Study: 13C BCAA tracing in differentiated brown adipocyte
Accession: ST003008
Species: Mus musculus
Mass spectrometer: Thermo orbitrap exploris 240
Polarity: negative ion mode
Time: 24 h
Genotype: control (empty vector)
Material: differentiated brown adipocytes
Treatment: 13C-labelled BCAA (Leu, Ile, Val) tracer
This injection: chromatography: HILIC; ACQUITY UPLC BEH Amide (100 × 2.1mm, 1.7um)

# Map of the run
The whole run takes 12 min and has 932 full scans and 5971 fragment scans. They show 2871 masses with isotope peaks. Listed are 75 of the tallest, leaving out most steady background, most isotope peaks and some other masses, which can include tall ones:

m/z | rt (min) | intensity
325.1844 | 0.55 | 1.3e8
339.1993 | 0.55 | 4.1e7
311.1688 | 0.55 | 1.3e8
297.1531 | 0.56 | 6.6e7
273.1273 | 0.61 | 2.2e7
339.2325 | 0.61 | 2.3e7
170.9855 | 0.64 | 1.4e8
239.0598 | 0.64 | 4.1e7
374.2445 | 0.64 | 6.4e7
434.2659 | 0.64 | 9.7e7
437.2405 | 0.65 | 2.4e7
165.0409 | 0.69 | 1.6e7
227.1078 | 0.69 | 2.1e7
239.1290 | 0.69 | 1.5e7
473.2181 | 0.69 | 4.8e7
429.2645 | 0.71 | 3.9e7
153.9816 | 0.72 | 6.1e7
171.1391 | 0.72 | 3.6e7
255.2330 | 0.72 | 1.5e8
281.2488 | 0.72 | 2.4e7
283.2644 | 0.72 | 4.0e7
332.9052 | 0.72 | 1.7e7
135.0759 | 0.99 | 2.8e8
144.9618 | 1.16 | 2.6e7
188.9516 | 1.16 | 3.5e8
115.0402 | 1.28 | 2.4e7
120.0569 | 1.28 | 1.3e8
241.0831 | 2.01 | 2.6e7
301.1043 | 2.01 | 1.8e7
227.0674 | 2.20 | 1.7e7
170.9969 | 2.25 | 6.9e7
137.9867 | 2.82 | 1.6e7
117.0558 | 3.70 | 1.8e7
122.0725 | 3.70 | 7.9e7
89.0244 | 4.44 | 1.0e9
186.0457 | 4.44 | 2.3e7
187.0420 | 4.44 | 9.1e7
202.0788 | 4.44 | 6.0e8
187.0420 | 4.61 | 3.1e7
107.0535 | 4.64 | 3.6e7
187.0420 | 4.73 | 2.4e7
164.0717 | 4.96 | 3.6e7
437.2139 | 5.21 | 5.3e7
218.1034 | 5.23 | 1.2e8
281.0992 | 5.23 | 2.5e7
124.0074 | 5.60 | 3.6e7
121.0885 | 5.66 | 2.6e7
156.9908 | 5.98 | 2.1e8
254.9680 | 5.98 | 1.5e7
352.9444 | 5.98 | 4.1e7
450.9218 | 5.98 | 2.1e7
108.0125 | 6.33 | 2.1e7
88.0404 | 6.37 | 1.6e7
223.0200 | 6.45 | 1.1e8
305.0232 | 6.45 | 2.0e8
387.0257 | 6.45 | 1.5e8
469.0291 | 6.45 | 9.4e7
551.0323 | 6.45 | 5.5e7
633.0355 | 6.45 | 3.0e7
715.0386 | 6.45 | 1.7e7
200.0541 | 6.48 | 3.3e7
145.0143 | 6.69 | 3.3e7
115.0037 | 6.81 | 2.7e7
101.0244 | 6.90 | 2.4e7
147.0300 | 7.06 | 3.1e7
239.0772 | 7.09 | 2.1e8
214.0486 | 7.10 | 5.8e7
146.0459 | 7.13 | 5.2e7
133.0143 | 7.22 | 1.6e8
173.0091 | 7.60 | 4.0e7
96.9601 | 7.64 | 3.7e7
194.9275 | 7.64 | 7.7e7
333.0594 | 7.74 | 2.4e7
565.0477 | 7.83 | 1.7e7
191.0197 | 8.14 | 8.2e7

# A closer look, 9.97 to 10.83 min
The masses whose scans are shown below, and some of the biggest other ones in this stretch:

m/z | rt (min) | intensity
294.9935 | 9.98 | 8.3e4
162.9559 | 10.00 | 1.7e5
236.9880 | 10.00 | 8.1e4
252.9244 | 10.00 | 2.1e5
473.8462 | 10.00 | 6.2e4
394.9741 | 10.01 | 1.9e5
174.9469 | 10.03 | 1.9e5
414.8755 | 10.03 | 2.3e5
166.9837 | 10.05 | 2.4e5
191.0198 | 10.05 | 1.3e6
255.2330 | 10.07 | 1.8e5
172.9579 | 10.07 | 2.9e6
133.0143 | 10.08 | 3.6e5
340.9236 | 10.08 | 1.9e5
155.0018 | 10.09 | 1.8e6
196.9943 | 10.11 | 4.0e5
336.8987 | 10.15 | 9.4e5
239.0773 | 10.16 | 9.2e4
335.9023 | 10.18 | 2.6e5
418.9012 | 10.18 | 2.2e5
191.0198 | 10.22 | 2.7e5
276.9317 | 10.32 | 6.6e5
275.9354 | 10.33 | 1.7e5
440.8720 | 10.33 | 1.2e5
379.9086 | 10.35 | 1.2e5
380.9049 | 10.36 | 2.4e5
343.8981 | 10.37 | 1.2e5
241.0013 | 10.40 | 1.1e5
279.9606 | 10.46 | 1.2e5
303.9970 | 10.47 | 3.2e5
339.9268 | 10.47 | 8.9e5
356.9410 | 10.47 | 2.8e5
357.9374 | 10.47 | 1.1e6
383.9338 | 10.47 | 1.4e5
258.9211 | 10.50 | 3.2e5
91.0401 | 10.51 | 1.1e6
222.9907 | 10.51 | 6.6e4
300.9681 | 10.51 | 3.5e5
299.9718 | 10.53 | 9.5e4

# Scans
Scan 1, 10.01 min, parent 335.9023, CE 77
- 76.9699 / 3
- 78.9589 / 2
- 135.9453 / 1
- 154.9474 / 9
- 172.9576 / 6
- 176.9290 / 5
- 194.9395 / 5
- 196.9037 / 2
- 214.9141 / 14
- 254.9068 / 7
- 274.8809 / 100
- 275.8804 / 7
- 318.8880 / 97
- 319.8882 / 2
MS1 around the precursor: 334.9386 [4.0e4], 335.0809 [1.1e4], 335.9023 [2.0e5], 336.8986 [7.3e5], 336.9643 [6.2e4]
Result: Likely inorganic or metal-containing ion. Confidence 0.80.

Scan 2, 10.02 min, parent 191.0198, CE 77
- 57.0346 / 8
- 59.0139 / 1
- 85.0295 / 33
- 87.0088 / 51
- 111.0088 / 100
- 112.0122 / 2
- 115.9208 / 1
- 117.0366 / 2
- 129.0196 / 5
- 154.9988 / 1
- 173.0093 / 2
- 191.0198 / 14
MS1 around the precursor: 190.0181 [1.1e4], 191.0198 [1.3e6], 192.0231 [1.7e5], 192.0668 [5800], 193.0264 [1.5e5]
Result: [M-H]- of Citric acid (C6H8O7); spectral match. O=C(O)CC(O)(CC(=O)O)C(=O)O.
Peak formulas, by exact mass:
  m/z 57.0346 C3H5O-
  m/z 85.0295 C4H5O2-
  m/z 87.0088 C3H3O3-
  m/z 111.0088 C5H3O3- loss of CH4O4
  m/z 129.0196 C5H5O4- loss of CH2O3
  m/z 173.0093 C6H5O6- loss of H2O
  m/z 191.0198 C6H7O7- precursor

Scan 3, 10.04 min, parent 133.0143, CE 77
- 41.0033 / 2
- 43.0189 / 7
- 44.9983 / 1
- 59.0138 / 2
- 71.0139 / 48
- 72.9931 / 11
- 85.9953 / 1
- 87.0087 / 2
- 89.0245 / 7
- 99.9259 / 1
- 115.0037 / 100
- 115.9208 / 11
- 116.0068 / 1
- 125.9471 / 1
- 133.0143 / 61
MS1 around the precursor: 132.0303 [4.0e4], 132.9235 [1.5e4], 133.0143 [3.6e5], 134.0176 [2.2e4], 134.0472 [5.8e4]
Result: Level 2: Malic acid | C4H6O5 | [M-H]- | O=C(O)CC(O)C(=O)O. (Hydroxy acids and derivatives).
Peak formulas, by exact mass:
  m/z 41.0033 C2HO- loss of C2H4O4
  m/z 43.0189 C2H3O- loss of C2H2O4
  m/z 44.9983 CHO2- loss of C3H4O3
  m/z 59.0138 C2H3O2- acetate or sugar cross-ring ion
  m/z 71.0139 C3H3O2- loss of CH2O3
  m/z 72.9931 C2HO3- loss of C2H4O2
  m/z 87.0087 C3H3O3- loss of CH2O2
  m/z 89.0245 C3H5O3- loss of CO2
  m/z 115.0037 C4H3O4- loss of H2O
  m/z 133.0143 C4H5O5- precursor

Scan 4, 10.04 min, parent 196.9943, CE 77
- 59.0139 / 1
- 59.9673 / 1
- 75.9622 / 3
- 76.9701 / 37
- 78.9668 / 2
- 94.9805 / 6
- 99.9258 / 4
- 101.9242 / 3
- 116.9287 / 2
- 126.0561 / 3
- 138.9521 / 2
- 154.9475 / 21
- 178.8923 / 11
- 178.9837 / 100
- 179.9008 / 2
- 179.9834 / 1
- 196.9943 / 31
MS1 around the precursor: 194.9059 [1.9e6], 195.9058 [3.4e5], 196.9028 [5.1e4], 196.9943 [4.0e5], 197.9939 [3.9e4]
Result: Likely inorganic or metal-containing ion. Confidence 0.80.

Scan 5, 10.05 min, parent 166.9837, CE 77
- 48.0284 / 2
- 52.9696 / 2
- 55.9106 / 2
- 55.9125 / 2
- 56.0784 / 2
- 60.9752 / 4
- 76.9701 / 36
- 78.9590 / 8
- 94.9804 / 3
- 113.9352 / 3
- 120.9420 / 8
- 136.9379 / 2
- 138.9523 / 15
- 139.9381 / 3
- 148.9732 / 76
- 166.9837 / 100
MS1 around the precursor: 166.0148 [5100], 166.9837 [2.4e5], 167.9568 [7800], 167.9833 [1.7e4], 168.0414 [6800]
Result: Likely inorganic or metal-containing ion. Confidence 0.80.

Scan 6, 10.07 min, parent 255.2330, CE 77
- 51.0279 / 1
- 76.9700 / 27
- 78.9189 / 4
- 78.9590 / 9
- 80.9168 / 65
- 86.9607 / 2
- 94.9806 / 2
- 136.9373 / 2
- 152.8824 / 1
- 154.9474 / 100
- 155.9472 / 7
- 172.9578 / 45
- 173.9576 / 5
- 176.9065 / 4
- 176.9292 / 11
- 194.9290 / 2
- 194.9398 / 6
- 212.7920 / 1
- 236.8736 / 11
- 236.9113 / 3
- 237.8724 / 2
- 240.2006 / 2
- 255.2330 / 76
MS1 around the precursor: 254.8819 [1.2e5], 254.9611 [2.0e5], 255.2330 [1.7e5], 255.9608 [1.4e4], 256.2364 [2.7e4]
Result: Ion formula C16H31O2-; adduct and structure open. Much of the strong signal is not assigned to this ion. The spectrum may be mixed.

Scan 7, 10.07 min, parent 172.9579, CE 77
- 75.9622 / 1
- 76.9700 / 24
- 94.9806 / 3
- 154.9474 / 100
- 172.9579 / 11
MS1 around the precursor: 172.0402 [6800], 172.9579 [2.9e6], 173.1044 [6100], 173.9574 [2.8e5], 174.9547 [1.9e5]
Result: Likely inorganic or metal-containing ion. Confidence 0.80.

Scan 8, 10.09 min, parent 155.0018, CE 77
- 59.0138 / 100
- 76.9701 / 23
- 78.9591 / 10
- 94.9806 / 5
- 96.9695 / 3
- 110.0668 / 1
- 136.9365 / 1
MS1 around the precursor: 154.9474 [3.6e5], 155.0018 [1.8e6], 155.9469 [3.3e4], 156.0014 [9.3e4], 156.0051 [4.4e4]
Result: Likely inorganic or metal-containing ion. A better scan would help confirm this. Confidence 0.78.

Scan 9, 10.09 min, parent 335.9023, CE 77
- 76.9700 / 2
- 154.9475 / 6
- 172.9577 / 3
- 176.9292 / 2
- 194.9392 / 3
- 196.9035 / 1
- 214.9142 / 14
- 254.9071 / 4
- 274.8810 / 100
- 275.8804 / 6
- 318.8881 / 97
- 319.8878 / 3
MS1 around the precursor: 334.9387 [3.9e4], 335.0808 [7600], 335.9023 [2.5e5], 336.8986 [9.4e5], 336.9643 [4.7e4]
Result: Likely inorganic or metal-containing ion. Confidence 0.80.

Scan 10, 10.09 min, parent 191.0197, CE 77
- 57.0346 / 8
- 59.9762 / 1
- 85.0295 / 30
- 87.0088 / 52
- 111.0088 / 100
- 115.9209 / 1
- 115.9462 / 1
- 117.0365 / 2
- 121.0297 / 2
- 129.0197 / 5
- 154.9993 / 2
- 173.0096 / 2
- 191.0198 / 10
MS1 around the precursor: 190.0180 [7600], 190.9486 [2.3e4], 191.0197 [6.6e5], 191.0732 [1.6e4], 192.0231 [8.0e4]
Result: C6H8O7, seen as [M-H]-. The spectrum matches Citric acid, O=C(O)CC(O)(CC(=O)O)C(=O)O (MSI level 2).
Peak formulas, by exact mass:
  m/z 57.0346 C3H5O-
  m/z 85.0295 C4H5O2-
  m/z 87.0088 C3H3O3-
  m/z 111.0088 C5H3O3- loss of CH4O4
  m/z 129.0197 C5H5O4- loss of CH2O3
  m/z 173.0096 C6H5O6- loss of H2O
  m/z 191.0198 C6H7O7- precursor

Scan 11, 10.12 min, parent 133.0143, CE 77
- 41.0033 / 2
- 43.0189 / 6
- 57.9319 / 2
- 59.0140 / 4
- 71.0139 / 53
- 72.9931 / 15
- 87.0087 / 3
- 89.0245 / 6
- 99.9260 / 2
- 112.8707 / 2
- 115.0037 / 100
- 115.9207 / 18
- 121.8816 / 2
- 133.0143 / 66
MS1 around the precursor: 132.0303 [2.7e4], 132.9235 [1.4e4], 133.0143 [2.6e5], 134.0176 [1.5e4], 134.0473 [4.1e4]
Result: Level 2: Malic acid | C4H6O5 | [M-H]- | O=C(O)CC(O)C(=O)O.
Peak formulas, by exact mass:
  m/z 41.0033 C2HO- loss of C2H4O4
  m/z 43.0189 C2H3O- loss of C2H2O4
  m/z 59.0140 C2H3O2- acetate or sugar cross-ring ion
  m/z 71.0139 C3H3O2- loss of CH2O3
  m/z 72.9931 C2HO3- loss of C2H4O2
  m/z 87.0087 C3H3O3- loss of CH2O2
  m/z 89.0245 C3H5O3- loss of CO2
  m/z 115.0037 C4H3O4- loss of H2O
  m/z 133.0143 C4H5O5- precursor

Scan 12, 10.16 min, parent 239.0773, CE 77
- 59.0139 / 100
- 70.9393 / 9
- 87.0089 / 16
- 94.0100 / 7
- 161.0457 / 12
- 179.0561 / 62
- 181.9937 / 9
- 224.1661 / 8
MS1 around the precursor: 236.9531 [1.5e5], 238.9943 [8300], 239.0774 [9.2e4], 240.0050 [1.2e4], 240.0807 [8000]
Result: Ion formula C8H15O8-; adduct and structure open. Confidence 1.00.
Peak formulas, by exact mass:
  m/z 59.0139 C2H3O2-
  m/z 87.0089 C3H3O3-
  m/z 161.0457 C6H9O5- loss of C2H6O3
  m/z 179.0561 C6H11O6- loss of C2H4O2

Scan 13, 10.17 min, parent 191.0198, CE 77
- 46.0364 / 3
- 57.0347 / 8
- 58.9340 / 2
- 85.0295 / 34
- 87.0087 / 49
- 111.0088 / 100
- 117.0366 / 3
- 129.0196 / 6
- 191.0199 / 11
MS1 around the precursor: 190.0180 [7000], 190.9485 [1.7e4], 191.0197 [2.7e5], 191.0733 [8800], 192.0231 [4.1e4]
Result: [M-H]-, C6H8O7, O=C(O)C(O)(CC(=O)O)CC(=O)O, Citric acid [level 2] A positional isomer or stereoisomer could give the same spectrum.
Peak formulas, by exact mass:
  m/z 57.0347 C3H5O-
  m/z 85.0295 C4H5O2-
  m/z 87.0087 C3H3O3-
  m/z 111.0088 C5H3O3- loss of CH4O4
  m/z 129.0196 C5H5O4- loss of CH2O3
  m/z 191.0199 C6H7O7- precursor

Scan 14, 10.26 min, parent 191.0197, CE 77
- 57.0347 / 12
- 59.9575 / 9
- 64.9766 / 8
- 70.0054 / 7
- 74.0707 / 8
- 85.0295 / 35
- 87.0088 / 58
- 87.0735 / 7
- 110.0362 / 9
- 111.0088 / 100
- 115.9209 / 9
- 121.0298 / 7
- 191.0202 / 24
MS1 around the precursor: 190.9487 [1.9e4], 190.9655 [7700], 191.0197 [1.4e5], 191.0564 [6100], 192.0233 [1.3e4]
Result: Best structure, with high confidence: Citric acid, O=C(O)CC(O)(CC(=O)O)C(=O)O (C6H8O7, [M-H]-). Confidence 0.91. Likely class: Carboxylic acids and derivatives.
Ranked candidates for C6H8O7 [M-H]-:
  Citric acid, O=C(O)CC(O)(CC(=O)O)C(=O)O 0.91
  something else 0.09
Peak formulas, by exact mass:
  m/z 57.0347 C3H5O-
  m/z 85.0295 C4H5O2-
  m/z 87.0088 C3H3O3-
  m/z 111.0088 C5H3O3- loss of CH4O4
  m/z 191.0202 C6H7O7- precursor

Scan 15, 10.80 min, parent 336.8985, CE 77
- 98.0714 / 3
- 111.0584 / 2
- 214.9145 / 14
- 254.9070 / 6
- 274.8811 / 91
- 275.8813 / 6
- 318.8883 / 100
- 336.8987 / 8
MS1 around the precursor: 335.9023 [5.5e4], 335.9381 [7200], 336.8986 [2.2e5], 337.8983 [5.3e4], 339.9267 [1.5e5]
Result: Likely inorganic or metal-containing ion. Confidence 0.80.

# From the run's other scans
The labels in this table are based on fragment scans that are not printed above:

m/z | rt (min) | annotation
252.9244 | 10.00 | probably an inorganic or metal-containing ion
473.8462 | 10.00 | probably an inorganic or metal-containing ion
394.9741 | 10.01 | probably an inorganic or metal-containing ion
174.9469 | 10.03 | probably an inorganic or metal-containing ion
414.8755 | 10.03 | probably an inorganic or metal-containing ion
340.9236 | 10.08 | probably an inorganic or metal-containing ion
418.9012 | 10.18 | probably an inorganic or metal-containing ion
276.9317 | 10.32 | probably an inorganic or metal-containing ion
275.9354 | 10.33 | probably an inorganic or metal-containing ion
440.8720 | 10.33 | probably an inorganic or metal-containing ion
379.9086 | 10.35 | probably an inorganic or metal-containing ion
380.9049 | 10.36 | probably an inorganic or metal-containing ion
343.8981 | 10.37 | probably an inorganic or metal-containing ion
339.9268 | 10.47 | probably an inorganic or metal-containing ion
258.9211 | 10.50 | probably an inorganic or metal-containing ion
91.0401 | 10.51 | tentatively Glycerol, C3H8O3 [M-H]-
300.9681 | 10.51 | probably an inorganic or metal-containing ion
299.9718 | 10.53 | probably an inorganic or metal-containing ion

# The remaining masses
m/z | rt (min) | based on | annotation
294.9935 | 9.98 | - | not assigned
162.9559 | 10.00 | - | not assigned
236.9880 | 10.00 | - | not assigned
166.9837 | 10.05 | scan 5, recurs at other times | probably an inorganic or metal-containing ion (perhaps background, or a peak's tail)
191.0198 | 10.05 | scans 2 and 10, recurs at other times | putatively Citric acid, C6H8O7 [M-H]- (perhaps background, or a peak's tail)
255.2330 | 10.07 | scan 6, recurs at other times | probably C16H31O2- (the spectrum may be mixed) (perhaps background, or a peak's tail)
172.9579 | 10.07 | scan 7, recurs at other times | probably an inorganic or metal-containing ion (perhaps background, or a peak's tail)
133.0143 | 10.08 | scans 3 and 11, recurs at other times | putatively Malic acid, C4H6O5 [M-H]- (perhaps background, or a peak's tail)
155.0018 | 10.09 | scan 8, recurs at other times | probably an inorganic or metal-containing ion (perhaps background, or a peak's tail)
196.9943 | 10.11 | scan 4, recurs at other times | probably an inorganic or metal-containing ion (perhaps background, or a peak's tail)
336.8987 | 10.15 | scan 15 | probably an inorganic or metal-containing ion
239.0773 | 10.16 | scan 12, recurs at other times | C8H15O8- (perhaps background, or a peak's tail)
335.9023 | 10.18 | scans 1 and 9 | probably an inorganic or metal-containing ion
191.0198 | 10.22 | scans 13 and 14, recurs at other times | putatively Citric acid, C6H8O7 [M-H]- (perhaps background, or a peak's tail)
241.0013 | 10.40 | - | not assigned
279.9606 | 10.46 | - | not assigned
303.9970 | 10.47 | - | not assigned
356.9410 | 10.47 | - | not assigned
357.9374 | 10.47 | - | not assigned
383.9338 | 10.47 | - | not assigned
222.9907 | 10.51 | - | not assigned